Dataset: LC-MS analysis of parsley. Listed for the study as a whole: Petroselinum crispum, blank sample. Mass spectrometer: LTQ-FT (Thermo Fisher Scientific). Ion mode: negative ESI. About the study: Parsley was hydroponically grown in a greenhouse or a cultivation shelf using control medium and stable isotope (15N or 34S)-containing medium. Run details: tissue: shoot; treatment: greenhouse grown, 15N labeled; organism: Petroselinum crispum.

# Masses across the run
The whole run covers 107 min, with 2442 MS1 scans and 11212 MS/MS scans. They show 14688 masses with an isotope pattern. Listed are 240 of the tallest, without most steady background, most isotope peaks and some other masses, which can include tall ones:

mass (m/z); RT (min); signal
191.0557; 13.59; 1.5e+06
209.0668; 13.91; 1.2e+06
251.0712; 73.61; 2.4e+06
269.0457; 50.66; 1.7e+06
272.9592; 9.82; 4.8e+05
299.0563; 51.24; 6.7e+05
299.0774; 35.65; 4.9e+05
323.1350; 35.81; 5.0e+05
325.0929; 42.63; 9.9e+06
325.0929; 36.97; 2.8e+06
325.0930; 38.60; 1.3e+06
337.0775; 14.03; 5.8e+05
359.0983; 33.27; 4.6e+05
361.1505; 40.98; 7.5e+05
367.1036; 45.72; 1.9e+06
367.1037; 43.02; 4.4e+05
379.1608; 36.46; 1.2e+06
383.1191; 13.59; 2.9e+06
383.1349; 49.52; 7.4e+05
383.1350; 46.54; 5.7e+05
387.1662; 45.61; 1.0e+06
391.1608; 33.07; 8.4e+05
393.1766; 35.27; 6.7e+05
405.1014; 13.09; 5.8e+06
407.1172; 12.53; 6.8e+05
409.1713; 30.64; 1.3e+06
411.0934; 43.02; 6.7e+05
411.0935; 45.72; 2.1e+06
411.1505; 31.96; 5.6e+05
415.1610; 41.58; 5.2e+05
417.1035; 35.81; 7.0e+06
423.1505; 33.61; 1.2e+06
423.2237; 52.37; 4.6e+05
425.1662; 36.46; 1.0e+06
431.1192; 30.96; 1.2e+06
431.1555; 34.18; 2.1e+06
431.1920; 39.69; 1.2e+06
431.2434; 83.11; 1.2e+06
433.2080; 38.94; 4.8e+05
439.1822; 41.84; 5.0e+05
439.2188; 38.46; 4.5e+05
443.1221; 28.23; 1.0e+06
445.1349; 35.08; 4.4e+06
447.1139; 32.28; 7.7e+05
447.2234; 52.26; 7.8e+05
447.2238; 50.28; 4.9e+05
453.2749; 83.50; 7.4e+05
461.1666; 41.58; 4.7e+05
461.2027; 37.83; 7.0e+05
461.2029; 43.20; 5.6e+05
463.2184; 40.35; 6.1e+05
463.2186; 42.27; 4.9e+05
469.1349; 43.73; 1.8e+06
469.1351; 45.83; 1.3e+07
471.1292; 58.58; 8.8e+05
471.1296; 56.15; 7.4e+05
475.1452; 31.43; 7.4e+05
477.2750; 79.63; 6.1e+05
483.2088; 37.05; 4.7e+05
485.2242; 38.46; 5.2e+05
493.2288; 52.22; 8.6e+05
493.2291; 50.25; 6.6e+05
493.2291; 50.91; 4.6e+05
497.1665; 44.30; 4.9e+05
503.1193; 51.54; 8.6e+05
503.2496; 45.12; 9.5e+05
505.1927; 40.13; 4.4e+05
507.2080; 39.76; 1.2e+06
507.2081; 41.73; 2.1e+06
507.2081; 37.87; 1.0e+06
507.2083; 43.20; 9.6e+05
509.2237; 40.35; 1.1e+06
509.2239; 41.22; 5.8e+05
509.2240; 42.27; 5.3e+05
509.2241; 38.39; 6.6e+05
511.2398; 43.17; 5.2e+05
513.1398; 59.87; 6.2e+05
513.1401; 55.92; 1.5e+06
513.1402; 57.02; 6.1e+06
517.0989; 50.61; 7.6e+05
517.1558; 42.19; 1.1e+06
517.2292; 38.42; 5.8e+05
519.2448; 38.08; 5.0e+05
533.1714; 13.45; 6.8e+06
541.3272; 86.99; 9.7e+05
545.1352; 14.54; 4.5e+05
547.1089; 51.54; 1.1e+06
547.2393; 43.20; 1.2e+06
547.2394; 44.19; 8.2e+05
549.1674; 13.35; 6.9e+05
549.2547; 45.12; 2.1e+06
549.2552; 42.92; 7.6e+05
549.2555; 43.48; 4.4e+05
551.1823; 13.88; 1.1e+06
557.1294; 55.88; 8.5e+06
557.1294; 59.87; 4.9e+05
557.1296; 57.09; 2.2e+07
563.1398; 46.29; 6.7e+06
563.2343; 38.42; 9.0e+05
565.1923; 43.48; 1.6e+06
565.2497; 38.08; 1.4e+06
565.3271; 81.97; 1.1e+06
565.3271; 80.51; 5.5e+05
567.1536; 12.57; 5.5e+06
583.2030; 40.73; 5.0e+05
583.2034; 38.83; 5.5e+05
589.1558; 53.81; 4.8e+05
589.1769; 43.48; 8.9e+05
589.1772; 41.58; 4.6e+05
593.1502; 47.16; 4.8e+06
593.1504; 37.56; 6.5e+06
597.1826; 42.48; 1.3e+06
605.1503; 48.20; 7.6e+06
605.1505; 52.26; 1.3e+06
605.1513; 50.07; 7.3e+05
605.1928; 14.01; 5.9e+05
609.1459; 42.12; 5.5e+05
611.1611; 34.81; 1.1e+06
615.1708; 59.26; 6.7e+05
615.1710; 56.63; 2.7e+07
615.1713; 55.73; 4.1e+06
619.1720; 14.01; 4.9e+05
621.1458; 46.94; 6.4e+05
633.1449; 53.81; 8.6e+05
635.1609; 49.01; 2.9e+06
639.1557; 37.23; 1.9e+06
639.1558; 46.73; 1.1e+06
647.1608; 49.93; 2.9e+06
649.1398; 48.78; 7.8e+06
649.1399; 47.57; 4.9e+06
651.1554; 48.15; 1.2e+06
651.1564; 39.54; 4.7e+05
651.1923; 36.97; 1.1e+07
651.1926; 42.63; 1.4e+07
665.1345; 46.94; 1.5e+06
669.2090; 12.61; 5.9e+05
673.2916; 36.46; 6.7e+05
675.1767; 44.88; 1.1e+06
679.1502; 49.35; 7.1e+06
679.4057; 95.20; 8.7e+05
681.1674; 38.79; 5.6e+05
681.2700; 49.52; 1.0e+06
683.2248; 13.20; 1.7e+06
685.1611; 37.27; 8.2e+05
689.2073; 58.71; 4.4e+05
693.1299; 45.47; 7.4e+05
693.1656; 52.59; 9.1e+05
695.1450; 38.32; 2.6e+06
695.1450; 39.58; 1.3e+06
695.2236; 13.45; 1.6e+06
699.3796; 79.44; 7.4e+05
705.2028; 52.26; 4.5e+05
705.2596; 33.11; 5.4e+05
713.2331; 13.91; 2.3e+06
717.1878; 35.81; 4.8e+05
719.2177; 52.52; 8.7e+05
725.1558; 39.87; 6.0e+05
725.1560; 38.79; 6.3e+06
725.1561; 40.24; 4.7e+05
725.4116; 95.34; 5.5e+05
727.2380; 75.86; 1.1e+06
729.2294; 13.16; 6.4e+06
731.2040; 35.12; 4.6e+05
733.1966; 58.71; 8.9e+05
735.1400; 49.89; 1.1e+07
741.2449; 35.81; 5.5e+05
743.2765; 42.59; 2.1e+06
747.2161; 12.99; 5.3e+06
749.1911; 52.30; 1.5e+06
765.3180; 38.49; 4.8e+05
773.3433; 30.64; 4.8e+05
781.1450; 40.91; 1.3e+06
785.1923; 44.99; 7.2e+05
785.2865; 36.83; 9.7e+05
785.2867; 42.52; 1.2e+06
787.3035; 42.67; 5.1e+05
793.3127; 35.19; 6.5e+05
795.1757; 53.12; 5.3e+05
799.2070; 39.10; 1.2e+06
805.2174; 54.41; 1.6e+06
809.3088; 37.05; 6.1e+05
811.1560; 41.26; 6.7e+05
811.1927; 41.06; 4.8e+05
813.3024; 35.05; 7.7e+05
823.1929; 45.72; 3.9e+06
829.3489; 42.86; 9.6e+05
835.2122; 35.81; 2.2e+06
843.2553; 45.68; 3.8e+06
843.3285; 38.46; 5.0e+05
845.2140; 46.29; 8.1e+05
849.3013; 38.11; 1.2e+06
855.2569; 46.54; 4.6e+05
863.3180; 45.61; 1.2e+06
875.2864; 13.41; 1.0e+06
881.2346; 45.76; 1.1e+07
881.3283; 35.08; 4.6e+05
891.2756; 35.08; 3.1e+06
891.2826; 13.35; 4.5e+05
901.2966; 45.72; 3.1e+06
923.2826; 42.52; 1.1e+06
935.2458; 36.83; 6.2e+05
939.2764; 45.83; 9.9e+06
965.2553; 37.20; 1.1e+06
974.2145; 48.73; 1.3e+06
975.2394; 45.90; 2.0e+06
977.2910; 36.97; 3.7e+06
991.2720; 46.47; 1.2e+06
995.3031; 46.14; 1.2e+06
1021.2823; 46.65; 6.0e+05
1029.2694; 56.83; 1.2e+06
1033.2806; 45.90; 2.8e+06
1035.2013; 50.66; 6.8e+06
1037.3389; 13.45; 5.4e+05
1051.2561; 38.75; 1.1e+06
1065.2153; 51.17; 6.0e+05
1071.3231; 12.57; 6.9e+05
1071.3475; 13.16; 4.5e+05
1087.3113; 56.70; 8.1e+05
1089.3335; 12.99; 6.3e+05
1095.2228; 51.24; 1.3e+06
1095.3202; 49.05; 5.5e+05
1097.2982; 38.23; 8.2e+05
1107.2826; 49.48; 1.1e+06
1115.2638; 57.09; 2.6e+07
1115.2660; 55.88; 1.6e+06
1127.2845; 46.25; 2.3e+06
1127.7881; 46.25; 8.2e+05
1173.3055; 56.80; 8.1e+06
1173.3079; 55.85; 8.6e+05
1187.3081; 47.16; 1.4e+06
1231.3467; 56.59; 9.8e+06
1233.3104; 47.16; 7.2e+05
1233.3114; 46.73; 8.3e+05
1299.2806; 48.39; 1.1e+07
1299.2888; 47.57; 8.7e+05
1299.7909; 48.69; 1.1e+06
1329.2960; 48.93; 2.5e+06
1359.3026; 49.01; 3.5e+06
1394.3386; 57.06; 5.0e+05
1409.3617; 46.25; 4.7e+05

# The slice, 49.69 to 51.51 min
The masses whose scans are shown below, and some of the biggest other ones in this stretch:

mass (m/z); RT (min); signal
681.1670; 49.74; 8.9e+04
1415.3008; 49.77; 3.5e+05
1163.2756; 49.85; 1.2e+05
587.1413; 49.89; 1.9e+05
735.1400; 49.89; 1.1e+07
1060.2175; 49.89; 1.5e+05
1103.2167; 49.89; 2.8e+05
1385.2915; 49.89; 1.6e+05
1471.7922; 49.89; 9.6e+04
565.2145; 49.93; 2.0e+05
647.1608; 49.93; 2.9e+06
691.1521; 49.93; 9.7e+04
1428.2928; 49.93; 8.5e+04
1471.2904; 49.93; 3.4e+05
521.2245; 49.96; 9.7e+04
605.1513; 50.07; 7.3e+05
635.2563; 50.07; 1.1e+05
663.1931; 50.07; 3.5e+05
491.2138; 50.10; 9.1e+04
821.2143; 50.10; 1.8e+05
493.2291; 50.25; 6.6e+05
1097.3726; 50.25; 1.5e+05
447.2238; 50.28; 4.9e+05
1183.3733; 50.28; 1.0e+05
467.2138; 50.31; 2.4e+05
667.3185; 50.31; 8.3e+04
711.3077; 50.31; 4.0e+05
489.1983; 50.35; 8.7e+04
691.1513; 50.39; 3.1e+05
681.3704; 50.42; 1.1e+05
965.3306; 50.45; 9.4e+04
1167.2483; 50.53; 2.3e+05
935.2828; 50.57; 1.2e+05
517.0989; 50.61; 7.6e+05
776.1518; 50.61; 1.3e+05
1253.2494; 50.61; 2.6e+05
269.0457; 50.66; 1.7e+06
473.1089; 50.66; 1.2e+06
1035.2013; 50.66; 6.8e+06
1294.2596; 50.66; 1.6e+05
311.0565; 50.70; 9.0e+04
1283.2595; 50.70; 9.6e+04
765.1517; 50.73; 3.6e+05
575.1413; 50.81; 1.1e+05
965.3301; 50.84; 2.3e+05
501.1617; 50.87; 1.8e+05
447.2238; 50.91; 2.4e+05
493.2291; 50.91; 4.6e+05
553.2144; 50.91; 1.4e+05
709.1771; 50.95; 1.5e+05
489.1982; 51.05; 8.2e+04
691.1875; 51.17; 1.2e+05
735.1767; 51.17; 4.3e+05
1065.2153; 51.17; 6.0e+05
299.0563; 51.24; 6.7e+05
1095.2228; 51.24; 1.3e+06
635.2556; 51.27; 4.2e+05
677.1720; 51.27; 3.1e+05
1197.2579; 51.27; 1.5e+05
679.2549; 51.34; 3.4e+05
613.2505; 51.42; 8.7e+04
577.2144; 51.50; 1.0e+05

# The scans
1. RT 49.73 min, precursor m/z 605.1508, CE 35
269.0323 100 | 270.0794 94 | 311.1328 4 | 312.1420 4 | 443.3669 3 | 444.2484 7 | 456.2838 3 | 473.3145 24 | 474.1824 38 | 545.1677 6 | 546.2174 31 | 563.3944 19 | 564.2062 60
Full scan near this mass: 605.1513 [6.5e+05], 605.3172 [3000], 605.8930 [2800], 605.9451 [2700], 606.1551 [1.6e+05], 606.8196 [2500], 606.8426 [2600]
Ion formula probably C28H29O15-. A better scan would help confirm this. Much of the strong signal is not assigned to this ion.

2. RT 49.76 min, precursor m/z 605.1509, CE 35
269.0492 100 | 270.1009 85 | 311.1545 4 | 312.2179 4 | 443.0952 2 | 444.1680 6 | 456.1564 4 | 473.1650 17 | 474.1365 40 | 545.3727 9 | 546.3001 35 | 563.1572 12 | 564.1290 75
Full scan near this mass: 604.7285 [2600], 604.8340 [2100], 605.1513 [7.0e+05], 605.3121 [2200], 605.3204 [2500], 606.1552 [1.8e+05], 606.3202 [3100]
Ion formula probably C28H29O15-. A better scan would help confirm this. Much of the strong signal is not assigned to this ion.

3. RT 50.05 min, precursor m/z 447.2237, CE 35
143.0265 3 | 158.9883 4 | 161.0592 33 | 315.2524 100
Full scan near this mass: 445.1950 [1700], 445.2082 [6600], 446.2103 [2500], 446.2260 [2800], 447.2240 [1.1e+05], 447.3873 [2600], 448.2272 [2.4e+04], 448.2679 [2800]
Ion formula probably C21H35O10-. This ion alone may not settle the call.

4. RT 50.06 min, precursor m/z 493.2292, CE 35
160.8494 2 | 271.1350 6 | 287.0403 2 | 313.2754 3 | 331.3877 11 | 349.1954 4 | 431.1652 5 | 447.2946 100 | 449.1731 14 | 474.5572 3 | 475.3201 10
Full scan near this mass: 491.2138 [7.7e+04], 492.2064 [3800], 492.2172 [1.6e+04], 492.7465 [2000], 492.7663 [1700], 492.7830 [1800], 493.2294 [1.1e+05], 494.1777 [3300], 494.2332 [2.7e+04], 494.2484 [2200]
Ion formula probably C22H37O12-. A better scan would help confirm this. Much of the strong signal is not assigned to this ion.

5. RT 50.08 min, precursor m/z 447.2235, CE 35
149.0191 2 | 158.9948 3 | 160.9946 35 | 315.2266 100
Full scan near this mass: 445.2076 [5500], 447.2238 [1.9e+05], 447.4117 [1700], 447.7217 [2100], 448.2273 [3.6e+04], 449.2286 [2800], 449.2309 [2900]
Ion formula probably C21H35O10-. This ion alone may not settle the call. Much of the strong signal is not assigned to this ion.

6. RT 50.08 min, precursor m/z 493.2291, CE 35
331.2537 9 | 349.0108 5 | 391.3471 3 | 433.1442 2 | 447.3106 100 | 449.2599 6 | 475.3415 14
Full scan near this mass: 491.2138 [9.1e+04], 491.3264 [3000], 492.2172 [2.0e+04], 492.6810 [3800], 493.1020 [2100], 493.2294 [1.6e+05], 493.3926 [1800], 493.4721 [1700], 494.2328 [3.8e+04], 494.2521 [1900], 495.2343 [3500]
Ion formula probably C22H37O12-. A better scan would help confirm this. Much of the strong signal is not assigned to this ion.

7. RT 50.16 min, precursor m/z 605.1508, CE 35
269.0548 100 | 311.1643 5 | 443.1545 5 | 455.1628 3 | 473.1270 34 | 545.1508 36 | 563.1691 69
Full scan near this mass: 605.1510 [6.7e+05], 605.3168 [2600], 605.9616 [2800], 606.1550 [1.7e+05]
Ion formula probably C28H29O15-. A better scan would help confirm this. Much of the strong signal is not assigned to this ion.

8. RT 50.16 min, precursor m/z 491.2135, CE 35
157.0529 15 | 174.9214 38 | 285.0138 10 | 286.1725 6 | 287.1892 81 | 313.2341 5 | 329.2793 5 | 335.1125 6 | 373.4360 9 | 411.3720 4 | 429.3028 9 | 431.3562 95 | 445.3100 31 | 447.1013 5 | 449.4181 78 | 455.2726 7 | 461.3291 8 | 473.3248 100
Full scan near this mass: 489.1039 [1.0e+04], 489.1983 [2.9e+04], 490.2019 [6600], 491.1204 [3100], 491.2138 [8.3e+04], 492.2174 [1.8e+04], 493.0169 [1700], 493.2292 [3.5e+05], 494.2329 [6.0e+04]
Ion formula probably C22H35O12-. Much of the strong signal is not assigned to this ion.

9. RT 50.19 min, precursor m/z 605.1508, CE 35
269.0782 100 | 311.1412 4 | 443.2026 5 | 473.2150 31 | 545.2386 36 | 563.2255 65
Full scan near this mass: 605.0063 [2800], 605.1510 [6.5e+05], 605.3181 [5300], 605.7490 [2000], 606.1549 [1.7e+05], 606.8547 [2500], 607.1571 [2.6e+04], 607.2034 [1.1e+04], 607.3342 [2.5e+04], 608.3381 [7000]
Ion formula probably C28H29O15-. A better scan would help confirm this. Much of the strong signal is not assigned to this ion.

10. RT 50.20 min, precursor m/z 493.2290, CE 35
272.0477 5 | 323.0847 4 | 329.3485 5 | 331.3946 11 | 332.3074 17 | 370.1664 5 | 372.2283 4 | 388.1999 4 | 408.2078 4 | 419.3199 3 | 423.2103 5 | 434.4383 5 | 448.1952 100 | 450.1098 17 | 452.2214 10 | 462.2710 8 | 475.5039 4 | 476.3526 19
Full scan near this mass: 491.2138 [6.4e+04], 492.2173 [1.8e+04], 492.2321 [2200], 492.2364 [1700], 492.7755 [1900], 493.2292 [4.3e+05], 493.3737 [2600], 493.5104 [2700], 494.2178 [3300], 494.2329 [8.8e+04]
Ion formula probably C22H37O12-. A better scan would help confirm this.

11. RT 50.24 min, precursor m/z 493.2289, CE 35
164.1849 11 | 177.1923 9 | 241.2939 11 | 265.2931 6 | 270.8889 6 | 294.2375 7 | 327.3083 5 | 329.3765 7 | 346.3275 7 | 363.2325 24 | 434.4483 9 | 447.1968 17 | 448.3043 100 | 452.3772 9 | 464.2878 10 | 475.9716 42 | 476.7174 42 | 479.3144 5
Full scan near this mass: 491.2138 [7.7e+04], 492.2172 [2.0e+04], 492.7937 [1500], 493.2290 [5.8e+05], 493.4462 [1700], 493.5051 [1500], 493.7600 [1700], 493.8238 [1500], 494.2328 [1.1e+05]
Ion formula probably C22H37O12-. A better scan would help confirm this. Much of the strong signal is not assigned to this ion.

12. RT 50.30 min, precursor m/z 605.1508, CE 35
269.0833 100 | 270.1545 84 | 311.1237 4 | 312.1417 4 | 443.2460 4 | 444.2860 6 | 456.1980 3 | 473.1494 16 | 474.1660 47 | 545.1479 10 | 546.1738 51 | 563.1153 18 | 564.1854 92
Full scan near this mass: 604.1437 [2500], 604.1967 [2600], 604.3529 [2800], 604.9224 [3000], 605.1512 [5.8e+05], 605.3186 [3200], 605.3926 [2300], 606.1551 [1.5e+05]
Ion formula probably C28H29O15-. A better scan would help confirm this. Much of the strong signal is not assigned to this ion.

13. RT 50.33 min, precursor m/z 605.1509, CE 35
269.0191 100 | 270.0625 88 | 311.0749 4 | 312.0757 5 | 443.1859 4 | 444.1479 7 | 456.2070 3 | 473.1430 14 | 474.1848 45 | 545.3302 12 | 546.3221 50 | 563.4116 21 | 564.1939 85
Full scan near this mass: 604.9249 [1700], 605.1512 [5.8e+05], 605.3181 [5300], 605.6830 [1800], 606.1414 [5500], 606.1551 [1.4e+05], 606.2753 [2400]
Ion formula probably C28H29O15-. A better scan would help confirm this. Much of the strong signal is not assigned to this ion.

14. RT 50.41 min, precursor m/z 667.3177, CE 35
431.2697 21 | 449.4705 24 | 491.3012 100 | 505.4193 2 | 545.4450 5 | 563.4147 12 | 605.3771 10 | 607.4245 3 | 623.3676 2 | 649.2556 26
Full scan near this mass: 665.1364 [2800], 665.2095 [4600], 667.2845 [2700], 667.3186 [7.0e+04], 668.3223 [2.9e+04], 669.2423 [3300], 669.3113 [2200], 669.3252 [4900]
Ranked ion formulas (unconfirmed): C34H53O9P2-, score 0.20.

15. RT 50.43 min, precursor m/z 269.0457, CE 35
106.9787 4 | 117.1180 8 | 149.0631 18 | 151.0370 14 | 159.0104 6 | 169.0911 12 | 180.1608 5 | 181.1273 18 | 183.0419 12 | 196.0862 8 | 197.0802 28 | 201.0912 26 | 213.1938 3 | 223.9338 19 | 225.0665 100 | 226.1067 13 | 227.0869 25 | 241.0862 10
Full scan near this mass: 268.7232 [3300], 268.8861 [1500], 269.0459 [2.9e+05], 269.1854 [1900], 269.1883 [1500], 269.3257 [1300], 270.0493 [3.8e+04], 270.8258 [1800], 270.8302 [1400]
Ion formula C15H9O5-; adduct and structure open. A better scan would help confirm this. Much of the strong signal is not assigned to this ion.

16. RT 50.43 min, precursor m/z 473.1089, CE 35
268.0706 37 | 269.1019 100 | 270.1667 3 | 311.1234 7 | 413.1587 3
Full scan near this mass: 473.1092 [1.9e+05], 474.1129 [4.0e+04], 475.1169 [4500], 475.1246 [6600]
Ion formula probably C23H21O11-. May be an in-source fragment.

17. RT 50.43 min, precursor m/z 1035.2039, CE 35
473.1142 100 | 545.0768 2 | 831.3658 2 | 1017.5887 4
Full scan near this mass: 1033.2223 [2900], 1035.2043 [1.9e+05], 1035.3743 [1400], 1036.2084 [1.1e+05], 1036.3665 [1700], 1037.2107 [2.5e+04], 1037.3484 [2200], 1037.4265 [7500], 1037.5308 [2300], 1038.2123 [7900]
Ion formula probably C48H43O26-.

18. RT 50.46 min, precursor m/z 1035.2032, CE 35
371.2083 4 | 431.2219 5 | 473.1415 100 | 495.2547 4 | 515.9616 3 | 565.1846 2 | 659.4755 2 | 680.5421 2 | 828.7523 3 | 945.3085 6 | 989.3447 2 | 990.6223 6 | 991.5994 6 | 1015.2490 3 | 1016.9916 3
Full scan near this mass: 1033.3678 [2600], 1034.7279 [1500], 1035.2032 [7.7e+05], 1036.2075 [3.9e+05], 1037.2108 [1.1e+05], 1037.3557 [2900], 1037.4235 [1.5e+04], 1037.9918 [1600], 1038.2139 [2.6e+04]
Ion formula probably C48H43O26-.

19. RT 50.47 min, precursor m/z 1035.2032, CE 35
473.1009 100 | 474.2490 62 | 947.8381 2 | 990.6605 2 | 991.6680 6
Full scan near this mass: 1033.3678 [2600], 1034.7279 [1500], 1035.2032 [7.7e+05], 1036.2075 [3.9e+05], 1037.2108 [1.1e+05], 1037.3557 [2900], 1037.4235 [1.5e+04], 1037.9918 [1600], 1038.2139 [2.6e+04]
Ion formula probably C48H43O26-.

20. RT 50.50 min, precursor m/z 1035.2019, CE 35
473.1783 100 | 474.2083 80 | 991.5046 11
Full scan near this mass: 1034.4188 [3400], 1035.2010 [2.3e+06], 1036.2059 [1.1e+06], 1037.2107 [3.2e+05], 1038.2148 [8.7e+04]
Ion formula probably C48H43O26-. A better scan would help confirm this.

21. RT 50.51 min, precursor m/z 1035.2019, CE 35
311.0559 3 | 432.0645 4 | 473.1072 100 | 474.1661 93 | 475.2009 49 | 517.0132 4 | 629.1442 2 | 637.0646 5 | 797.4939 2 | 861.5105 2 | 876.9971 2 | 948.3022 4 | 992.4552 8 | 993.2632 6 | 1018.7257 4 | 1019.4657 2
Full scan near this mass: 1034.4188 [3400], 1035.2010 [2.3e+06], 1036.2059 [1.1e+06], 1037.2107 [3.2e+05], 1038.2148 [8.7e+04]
Ion formula probably C48H43O26-. A better scan would help confirm this.

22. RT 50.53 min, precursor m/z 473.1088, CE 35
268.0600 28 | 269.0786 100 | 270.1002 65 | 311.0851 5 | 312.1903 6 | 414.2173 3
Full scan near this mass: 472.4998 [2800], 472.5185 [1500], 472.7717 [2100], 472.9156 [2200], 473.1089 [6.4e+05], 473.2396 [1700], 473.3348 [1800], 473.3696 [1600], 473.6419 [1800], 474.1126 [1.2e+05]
Elutes with scan 21, which has this ion among its fragments, so it may be a piece formed before the scan. Going by this scan only: Ion formula probably C23H21O11-. May be an in-source fragment. Much of the strong signal is not assigned to this ion.

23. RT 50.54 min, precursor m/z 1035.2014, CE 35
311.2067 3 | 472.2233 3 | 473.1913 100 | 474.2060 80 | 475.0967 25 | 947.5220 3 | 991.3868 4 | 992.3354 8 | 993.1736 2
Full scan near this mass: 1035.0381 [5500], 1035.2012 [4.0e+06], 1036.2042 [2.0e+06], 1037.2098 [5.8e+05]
Ion formula C48H43O26-; adduct and structure open. A better scan would help confirm this.

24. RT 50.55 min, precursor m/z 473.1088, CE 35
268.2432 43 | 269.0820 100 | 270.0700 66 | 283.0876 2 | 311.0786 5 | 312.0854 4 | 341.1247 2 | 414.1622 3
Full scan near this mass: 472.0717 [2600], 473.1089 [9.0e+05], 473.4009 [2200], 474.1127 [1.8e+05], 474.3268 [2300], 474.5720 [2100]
Elutes with scan 21, which has this ion among its fragments, so it may be a piece formed before the scan. Without that clue: Ion formula probably C23H21O11-. May be an in-source fragment.

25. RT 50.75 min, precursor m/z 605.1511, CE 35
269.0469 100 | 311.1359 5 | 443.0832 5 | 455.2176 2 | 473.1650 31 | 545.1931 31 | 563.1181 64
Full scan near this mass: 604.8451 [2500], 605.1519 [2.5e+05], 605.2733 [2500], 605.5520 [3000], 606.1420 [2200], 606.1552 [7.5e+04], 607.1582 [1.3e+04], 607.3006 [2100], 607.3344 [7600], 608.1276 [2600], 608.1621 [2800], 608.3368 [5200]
Ion formula probably C28H29O15-. Much of the strong signal is not assigned to this ion.

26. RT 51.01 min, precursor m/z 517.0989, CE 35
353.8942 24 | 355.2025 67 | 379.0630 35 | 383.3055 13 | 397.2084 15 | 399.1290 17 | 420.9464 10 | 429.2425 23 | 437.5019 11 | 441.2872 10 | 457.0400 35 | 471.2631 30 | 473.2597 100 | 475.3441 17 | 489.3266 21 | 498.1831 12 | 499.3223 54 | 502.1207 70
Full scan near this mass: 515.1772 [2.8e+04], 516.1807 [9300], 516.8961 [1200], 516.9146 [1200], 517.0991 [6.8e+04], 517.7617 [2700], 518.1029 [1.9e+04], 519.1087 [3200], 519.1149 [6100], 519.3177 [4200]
Ion formula probably C24H21O13-. Much of the strong signal is not assigned to this ion.

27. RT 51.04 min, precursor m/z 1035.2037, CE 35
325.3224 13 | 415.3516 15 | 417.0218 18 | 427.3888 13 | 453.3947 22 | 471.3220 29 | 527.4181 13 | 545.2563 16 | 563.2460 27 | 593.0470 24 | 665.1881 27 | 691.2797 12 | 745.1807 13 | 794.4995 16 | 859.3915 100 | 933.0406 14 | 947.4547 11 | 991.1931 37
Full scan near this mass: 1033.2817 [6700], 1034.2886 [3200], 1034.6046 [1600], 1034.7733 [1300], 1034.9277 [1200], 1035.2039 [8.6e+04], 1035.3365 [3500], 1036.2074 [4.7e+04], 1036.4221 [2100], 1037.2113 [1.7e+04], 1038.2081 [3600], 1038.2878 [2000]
Ion formula probably C48H43O26-. A better scan would help confirm this. Much of the strong signal is not assigned to this ion.

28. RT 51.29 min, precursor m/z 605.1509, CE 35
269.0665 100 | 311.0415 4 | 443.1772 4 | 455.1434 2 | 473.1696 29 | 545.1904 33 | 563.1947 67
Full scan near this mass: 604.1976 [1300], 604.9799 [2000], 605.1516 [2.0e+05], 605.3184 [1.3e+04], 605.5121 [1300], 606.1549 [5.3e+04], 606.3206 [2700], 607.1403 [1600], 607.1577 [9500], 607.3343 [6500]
Ion formula probably C28H29O15-. A better scan would help confirm this. Much of the strong signal is not assigned to this ion.

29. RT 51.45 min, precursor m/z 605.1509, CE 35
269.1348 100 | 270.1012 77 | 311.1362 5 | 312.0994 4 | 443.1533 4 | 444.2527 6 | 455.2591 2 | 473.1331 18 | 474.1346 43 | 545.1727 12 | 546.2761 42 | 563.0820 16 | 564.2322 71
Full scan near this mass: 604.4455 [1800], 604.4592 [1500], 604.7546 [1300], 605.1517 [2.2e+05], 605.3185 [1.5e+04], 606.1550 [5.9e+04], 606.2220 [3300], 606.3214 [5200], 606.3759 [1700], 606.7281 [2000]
Ion formula probably C28H29O15-. A better scan would help confirm this. Much of the strong signal is not assigned to this ion.

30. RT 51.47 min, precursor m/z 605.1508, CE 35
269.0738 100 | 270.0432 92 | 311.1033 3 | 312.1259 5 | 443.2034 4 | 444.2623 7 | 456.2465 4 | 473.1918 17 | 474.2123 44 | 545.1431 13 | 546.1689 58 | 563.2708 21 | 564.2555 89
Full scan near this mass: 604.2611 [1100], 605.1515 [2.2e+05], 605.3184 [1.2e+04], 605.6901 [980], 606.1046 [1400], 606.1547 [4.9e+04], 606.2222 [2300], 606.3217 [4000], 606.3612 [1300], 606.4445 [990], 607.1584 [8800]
Ion formula C28H29O15-; adduct and structure open. A better scan would help confirm this. Much of the strong signal is not assigned to this ion.

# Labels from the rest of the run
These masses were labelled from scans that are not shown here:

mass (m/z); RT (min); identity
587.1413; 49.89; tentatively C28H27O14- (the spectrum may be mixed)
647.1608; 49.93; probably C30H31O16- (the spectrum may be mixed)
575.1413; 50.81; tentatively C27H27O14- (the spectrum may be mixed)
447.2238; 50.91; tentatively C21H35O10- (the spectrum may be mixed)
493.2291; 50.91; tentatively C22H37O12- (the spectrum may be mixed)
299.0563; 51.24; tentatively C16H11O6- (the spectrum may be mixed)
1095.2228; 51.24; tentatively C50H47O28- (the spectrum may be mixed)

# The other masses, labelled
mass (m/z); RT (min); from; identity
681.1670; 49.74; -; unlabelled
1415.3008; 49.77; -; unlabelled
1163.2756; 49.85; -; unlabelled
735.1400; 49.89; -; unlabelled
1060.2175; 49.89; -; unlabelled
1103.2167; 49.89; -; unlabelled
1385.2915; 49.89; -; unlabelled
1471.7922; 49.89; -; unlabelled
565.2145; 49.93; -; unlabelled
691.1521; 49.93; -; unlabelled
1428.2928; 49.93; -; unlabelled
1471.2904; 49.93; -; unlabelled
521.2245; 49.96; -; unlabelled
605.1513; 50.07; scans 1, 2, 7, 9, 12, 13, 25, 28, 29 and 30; tentatively C28H29O15- (the spectrum may be mixed)
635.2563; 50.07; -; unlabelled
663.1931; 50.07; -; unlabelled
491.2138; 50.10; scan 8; tentatively C22H35O12- (the spectrum may be mixed)
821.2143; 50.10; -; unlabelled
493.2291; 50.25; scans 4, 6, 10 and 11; tentatively C22H37O12- (the spectrum may be mixed)
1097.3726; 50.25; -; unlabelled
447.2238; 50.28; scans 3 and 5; tentatively C21H35O10-
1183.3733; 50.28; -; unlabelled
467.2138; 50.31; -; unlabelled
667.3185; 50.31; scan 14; unlabelled
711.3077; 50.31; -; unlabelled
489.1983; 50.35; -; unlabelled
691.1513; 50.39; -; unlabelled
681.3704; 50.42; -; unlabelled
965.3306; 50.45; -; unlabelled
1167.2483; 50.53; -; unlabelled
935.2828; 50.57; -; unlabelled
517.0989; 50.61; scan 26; tentatively C24H21O13- (the spectrum may be mixed)
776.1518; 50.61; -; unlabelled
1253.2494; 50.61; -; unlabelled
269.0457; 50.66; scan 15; probably C15H9O5- (the spectrum may be mixed)
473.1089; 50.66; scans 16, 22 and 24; tentatively C23H21O11-
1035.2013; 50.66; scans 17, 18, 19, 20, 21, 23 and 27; tentatively C48H43O26-
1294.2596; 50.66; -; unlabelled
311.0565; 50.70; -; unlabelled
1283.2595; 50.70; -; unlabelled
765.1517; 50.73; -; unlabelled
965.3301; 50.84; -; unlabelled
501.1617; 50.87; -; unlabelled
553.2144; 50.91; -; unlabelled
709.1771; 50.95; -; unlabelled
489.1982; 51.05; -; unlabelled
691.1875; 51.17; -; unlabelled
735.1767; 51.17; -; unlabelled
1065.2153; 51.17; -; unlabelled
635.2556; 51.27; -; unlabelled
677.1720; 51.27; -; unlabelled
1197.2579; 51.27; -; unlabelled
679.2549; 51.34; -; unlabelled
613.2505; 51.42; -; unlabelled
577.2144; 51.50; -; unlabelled